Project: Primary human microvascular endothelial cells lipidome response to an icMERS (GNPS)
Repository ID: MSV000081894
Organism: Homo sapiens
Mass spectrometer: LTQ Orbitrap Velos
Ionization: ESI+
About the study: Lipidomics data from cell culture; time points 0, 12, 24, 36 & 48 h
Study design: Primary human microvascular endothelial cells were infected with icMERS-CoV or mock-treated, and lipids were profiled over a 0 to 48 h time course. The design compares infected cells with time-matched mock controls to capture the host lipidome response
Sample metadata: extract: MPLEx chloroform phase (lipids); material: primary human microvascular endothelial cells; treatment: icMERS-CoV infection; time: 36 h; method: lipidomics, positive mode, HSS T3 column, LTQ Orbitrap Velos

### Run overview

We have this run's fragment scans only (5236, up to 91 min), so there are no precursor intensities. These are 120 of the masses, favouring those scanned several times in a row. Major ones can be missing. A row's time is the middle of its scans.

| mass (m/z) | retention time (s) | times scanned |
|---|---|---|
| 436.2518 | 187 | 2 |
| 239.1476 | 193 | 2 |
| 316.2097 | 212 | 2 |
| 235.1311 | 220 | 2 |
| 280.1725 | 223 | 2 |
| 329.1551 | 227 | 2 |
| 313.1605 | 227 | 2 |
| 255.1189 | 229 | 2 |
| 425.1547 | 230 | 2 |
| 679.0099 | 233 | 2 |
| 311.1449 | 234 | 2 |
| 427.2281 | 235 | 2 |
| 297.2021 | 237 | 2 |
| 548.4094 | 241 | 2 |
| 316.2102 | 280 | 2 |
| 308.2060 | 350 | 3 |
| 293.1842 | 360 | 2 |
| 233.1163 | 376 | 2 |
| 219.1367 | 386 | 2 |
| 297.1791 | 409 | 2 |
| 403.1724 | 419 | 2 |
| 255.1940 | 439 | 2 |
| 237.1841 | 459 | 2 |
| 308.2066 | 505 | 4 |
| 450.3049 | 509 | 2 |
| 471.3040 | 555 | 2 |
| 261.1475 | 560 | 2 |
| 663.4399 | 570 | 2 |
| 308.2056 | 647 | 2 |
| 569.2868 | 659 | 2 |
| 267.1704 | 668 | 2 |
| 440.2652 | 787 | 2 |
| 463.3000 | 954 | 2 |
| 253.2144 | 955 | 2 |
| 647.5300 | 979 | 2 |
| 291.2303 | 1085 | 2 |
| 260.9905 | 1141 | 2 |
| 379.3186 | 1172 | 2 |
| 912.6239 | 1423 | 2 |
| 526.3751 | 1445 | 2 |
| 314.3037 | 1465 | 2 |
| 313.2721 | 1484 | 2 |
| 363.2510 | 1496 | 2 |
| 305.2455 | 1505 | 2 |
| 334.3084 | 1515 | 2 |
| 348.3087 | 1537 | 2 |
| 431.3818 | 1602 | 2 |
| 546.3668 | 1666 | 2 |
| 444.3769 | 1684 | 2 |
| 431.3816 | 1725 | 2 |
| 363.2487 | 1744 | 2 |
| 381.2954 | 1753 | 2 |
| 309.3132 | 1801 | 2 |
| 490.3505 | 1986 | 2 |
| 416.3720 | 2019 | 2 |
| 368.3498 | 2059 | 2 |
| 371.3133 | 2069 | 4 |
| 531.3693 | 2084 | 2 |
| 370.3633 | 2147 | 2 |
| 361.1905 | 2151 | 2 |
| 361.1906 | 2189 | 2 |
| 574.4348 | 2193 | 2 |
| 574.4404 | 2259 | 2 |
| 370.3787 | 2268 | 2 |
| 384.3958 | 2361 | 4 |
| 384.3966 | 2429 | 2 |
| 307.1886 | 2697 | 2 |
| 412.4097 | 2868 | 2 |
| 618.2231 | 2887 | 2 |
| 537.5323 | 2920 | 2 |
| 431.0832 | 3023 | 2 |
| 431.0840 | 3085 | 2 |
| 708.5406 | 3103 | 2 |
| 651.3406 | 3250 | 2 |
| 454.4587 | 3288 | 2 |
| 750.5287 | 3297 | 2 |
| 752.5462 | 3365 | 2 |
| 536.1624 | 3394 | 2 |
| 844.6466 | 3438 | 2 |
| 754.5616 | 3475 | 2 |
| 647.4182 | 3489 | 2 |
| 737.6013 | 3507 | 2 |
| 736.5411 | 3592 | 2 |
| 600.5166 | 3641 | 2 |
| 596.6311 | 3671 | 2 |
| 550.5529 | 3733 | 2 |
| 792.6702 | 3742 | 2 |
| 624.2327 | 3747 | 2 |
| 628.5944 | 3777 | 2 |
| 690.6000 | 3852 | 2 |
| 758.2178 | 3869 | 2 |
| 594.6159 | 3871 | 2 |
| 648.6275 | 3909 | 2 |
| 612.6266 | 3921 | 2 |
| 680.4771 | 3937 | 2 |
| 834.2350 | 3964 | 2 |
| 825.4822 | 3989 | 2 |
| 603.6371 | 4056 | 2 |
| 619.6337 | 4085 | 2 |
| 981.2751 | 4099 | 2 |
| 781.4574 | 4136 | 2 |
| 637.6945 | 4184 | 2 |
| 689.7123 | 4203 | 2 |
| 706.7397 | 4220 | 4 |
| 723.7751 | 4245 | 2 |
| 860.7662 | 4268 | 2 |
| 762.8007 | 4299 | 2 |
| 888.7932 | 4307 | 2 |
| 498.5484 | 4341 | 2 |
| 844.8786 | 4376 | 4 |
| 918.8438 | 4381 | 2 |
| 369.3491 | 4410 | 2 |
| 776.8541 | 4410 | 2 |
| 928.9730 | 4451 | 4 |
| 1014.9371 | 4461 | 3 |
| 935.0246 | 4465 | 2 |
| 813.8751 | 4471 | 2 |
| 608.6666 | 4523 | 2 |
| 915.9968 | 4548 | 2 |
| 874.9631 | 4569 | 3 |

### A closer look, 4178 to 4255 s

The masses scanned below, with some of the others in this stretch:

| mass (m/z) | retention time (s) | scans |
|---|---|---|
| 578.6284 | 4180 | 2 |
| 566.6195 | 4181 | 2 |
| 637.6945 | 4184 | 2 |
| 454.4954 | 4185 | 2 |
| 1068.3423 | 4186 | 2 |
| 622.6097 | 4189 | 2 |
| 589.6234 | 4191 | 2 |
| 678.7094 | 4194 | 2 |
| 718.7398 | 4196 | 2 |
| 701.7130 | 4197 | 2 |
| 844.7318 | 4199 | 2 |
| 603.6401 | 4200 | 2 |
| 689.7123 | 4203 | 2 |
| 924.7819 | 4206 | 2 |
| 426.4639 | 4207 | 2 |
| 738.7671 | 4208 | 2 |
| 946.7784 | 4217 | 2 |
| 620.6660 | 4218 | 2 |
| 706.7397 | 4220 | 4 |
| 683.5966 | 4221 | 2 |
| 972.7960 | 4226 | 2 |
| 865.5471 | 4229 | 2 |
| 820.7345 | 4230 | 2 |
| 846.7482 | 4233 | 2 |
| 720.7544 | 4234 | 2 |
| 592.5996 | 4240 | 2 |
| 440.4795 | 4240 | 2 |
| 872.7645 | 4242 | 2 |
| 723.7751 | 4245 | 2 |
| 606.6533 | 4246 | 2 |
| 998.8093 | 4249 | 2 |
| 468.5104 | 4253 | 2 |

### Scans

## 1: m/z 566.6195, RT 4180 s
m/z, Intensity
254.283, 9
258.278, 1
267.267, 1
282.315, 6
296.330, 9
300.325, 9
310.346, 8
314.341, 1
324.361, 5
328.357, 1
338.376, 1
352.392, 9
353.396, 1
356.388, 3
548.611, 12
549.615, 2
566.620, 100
Likely formula C38H79NO ([M+H]+, ion C38H80NO+).
Peak formulas, by exact mass:
254.283 = C17H36N+
258.278 = C16H36NO+
267.267 = C18H35O+
282.315 = C19H40N+
296.330 = C20H42N+
300.325 = C19H42NO+
310.346 = C21H44N+
314.341 = C20H44NO+
324.361 = C22H46N+
328.357 = C21H46NO+
338.376 = C23H48N+
352.392 = C24H50N+
356.388 = C23H50NO+
548.611 = C38H78N+ (loss of H2O)
566.620 = C38H80NO+ (precursor)

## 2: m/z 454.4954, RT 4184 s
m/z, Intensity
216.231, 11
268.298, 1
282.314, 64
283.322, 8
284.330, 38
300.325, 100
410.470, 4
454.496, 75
Likely formula C30H64NO ([M]+, ion C30H64NO+).
Peak formulas, by exact mass:
216.231 = C13H30NO+
282.314 = C19H40N+
284.330 = C19H42N+
300.325 = C19H42NO+
454.496 = C30H64NO+ (precursor)

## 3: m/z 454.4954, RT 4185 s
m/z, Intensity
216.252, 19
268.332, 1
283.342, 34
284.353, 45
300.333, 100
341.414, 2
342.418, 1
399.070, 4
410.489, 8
Composition C30H64NO+; not identified further. This scan alone may not settle the call. Some main peaks are unassigned, so the spectrum may be mixed.

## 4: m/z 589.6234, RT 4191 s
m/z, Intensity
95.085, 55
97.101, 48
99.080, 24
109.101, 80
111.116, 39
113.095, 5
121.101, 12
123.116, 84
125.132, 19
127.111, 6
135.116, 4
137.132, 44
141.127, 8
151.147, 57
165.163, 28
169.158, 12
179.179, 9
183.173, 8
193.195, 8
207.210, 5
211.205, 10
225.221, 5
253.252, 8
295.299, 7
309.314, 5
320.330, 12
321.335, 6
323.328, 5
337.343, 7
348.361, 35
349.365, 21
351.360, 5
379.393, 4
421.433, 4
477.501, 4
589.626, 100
Ion formula probably C41H81O+.
Peak formulas, by exact mass:
95.085 = C7H11+
97.101 = C7H13+
99.080 = C6H11O+
109.101 = C8H13+
111.116 = C8H15+
113.095 = C7H13O+
121.101 = C9H13+
123.116 = C9H15+
125.132 = C9H17+
127.111 = C8H15O+
135.116 = C10H15+
137.132 = C10H17+
141.127 = C9H17O+
151.147 = C11H19+
165.163 = C12H21+
169.158 = C11H21O+
179.179 = C13H23+
183.173 = C12H23O+
193.195 = C14H25+
207.210 = C15H27+
211.205 = C14H27O+
225.221 = C15H29O+
253.252 = C17H33O+
295.299 = C20H39O+
309.314 = C21H41O+
323.328 = C22H43O+
337.343 = C23H45O+
351.360 = C24H47O+
379.393 = C26H51O+
477.501 = C33H65O+
589.626 = C41H81O+ (precursor)

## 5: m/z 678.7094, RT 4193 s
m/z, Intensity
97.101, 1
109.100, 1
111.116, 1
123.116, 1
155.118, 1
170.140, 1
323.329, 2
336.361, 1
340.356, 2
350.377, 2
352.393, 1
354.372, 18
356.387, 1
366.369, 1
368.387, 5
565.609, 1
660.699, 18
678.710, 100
Composition C45H92NO2+; not identified further.
Peak formulas, by exact mass:
323.329 = C22H43O+
336.361 = C23H46N+
340.356 = C22H46NO+
350.377 = C24H48N+
352.393 = C24H50N+
354.372 = C23H48NO+
356.387 = C23H50NO+
368.387 = C24H50NO+
660.699 = C45H90NO+ (loss of H2O)
678.710 = C45H92NO2+ (precursor)

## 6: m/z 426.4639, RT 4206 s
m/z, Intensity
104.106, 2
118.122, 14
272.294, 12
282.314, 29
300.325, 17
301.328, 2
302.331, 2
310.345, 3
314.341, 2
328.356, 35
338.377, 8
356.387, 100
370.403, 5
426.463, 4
Composition C28H60NO+; not identified further.
Peak formulas, by exact mass:
118.122 = C6H16NO+
272.294 = C17H38NO+
282.314 = C19H40N+
300.325 = C19H42NO+
328.356 = C21H46NO+ (loss of C7H14)
338.377 = C23H48N+ (loss of C5H12O)
356.387 = C23H50NO+ (loss of C5H10)
370.403 = C24H52NO+ (loss of C4H8)
426.463 = C28H60NO+ (precursor)

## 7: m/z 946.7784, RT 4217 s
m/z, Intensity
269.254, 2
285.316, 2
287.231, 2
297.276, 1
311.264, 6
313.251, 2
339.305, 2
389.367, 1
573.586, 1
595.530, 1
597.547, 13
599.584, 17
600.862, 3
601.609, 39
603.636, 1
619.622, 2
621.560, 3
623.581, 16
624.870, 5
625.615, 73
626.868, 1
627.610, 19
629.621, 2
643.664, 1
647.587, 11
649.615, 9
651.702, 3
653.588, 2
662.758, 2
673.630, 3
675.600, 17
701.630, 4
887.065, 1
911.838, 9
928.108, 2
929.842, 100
Ion formula probably C61H104NO6+.

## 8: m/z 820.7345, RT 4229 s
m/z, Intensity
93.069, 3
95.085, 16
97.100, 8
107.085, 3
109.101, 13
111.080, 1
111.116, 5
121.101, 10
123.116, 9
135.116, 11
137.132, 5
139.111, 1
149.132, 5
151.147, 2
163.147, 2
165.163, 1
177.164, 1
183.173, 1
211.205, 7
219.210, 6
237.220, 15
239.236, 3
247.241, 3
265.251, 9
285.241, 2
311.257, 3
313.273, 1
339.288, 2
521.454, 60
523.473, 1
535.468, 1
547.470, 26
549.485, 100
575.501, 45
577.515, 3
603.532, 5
triacylglycerol; TG 48:2; C51H94O6; [M+NH4]+.
Peak formulas, by exact mass:
95.085 = C7H11+
97.100 = C7H13+
109.101 = C8H13+
111.116 = C8H15+
121.101 = C9H13+
123.116 = C9H15+
135.116 = C10H15+
137.132 = C10H17+
149.132 = C11H17+
211.205 = C14H27O+
219.210 = C16H27+
237.220 = C16H29O+
265.251 = C18H33O+
521.454 = C33H61O4+
547.470 = C35H63O4+
549.485 = C35H65O4+
575.501 = C37H67O4+
603.532 = C39H71O4+

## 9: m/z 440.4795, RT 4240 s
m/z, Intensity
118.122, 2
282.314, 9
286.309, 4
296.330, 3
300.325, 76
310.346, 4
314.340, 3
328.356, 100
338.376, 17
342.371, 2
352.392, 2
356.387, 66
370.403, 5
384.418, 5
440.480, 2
Ion formula probably C29H62NO+. The call may need more than this one scan.
Peak formulas, by exact mass:
282.314 = C19H40N+
300.325 = C19H42NO+
328.356 = C21H46NO+
338.376 = C23H48N+
356.387 = C23H50NO+ (loss of C6H12)
370.403 = C24H52NO+ (loss of C5H10)
384.418 = C25H54NO+ (loss of C4H8)
440.480 = C29H62NO+ (precursor)

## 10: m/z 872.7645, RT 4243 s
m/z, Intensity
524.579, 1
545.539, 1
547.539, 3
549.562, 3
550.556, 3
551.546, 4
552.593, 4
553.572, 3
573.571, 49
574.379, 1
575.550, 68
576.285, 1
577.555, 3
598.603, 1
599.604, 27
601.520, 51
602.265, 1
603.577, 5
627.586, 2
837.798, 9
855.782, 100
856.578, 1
Ion formula probably C55H102NO6+.

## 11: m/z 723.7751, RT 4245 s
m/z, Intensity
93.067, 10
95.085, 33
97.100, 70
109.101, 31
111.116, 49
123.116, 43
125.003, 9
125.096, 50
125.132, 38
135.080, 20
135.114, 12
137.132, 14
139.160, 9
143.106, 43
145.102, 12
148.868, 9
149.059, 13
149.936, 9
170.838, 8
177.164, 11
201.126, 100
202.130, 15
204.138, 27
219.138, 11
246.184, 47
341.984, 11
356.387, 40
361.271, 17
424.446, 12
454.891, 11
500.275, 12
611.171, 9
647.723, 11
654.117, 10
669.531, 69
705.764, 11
Mass differences fit H2O to 705.764. By mass alone: 137.132 C10H17+, 125.132 C9H17+, 125.096 C8H13O+, 123.116 C9H15+, 111.116 C8H15+, 109.101 C8H13+, 97.100 C7H13+, 95.085 C7H11+.

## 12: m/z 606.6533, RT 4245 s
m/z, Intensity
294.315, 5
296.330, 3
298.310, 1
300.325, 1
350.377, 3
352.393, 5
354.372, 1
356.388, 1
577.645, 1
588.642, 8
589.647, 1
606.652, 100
Ion formula probably C41H84NO+.
Chance of each structure for C41H83NO [M+H]+:
0.19 CCCCCCCCC=CCCCCCCCC[N+](C)([O-])CCCCCCCCCCCCCCCCCCCCCC (in silico)
0.81 something else
Peak formulas, by exact mass:
294.315 = C20H40N+
296.330 = C20H42N+
298.310 = C19H40NO+
300.325 = C19H42NO+
350.377 = C24H48N+
352.393 = C24H50N+
354.372 = C23H48NO+
356.388 = C23H50NO+
588.642 = C41H82N+ (loss of H2O)
606.652 = C41H84NO+ (precursor)

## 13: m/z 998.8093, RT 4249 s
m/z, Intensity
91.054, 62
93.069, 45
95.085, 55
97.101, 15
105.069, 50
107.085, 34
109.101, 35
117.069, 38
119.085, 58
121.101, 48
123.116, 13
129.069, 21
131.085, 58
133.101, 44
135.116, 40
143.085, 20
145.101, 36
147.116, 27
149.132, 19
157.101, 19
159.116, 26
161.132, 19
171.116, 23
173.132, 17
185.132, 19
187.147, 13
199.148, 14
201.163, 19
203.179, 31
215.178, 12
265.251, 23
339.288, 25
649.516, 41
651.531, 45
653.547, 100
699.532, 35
triacylglycerol; TG 62:11; C65H104O6; [M+NH4]+.
Peak formulas, by exact mass:
91.054 = C7H7+
93.069 = C7H9+
95.085 = C7H11+
97.101 = C7H13+
105.069 = C8H9+
107.085 = C8H11+
109.101 = C8H13+
117.069 = C9H9+
119.085 = C9H11+
121.101 = C9H13+
123.116 = C9H15+
129.069 = C10H9+
131.085 = C10H11+
133.101 = C10H13+
135.116 = C10H15+
143.085 = C11H11+
145.101 = C11H13+
147.116 = C11H15+
149.132 = C11H17+
157.101 = C12H13+
159.116 = C12H15+
161.132 = C12H17+
171.116 = C13H15+
173.132 = C13H17+
185.132 = C14H17+
187.147 = C14H19+
199.148 = C15H19+
201.163 = C15H21+
203.179 = C15H23+
215.178 = C16H23+
265.251 = C18H33O+
339.288 = C21H39O3+
649.516 = C43H69O4+
651.531 = C43H71O4+
653.547 = C43H73O4+
699.532 = C47H71O4+

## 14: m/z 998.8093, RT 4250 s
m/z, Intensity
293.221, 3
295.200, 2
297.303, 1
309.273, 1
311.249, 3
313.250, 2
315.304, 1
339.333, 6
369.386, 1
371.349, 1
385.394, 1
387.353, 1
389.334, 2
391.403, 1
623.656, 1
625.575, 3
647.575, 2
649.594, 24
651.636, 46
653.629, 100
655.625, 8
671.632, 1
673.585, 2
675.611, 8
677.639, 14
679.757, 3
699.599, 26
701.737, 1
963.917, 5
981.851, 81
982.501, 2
Composition C65H108NO6+; not identified further. This scan alone may not settle the call.

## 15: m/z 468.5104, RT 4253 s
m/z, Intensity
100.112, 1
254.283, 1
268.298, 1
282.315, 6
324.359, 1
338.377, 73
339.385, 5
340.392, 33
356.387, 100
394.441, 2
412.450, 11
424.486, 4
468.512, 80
Likely formula C31H66NO ([M]+, ion C31H66NO+).
Peak formulas, by exact mass:
282.315 = C19H40N+
338.377 = C23H48N+
340.392 = C23H50N+
356.387 = C23H50NO+
412.450 = C27H58NO+ (loss of C4H8)
468.512 = C31H66NO+ (precursor)

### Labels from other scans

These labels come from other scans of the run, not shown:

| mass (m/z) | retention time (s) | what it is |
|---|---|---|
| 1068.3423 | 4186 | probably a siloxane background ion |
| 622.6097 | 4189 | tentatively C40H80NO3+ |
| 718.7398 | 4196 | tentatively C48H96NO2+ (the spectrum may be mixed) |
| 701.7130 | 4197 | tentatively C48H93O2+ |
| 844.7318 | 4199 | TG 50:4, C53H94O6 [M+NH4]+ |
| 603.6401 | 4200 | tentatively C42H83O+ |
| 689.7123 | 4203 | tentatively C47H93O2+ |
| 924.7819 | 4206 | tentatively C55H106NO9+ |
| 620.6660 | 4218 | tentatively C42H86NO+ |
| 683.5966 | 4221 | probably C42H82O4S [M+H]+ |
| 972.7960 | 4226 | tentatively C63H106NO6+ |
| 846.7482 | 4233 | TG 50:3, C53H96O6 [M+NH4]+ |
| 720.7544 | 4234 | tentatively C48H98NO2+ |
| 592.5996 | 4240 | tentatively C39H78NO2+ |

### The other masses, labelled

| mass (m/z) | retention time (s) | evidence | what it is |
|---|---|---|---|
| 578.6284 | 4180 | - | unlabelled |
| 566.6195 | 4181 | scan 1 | probably C38H79NO [M+H]+ |
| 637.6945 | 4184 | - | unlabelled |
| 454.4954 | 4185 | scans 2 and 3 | probably C30H64NO [M]+ |
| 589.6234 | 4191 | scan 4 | tentatively C41H81O+ |
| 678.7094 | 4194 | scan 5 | C45H92NO2+ |
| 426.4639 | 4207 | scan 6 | C28H60NO+ |
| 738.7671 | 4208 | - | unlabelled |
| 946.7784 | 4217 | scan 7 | tentatively C61H104NO6+ |
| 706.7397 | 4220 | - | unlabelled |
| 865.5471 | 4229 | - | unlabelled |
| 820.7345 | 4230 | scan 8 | TG 48:2, C51H94O6 [M+NH4]+ |
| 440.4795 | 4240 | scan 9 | tentatively C29H62NO+ |
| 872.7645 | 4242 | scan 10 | tentatively C55H102NO6+ |
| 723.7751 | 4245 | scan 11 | unlabelled |
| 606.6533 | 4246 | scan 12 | tentatively C41H84NO+ |
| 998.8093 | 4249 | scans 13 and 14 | TG 62:11, C65H104O6 [M+NH4]+ |
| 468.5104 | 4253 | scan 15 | probably C31H66NO [M]+ |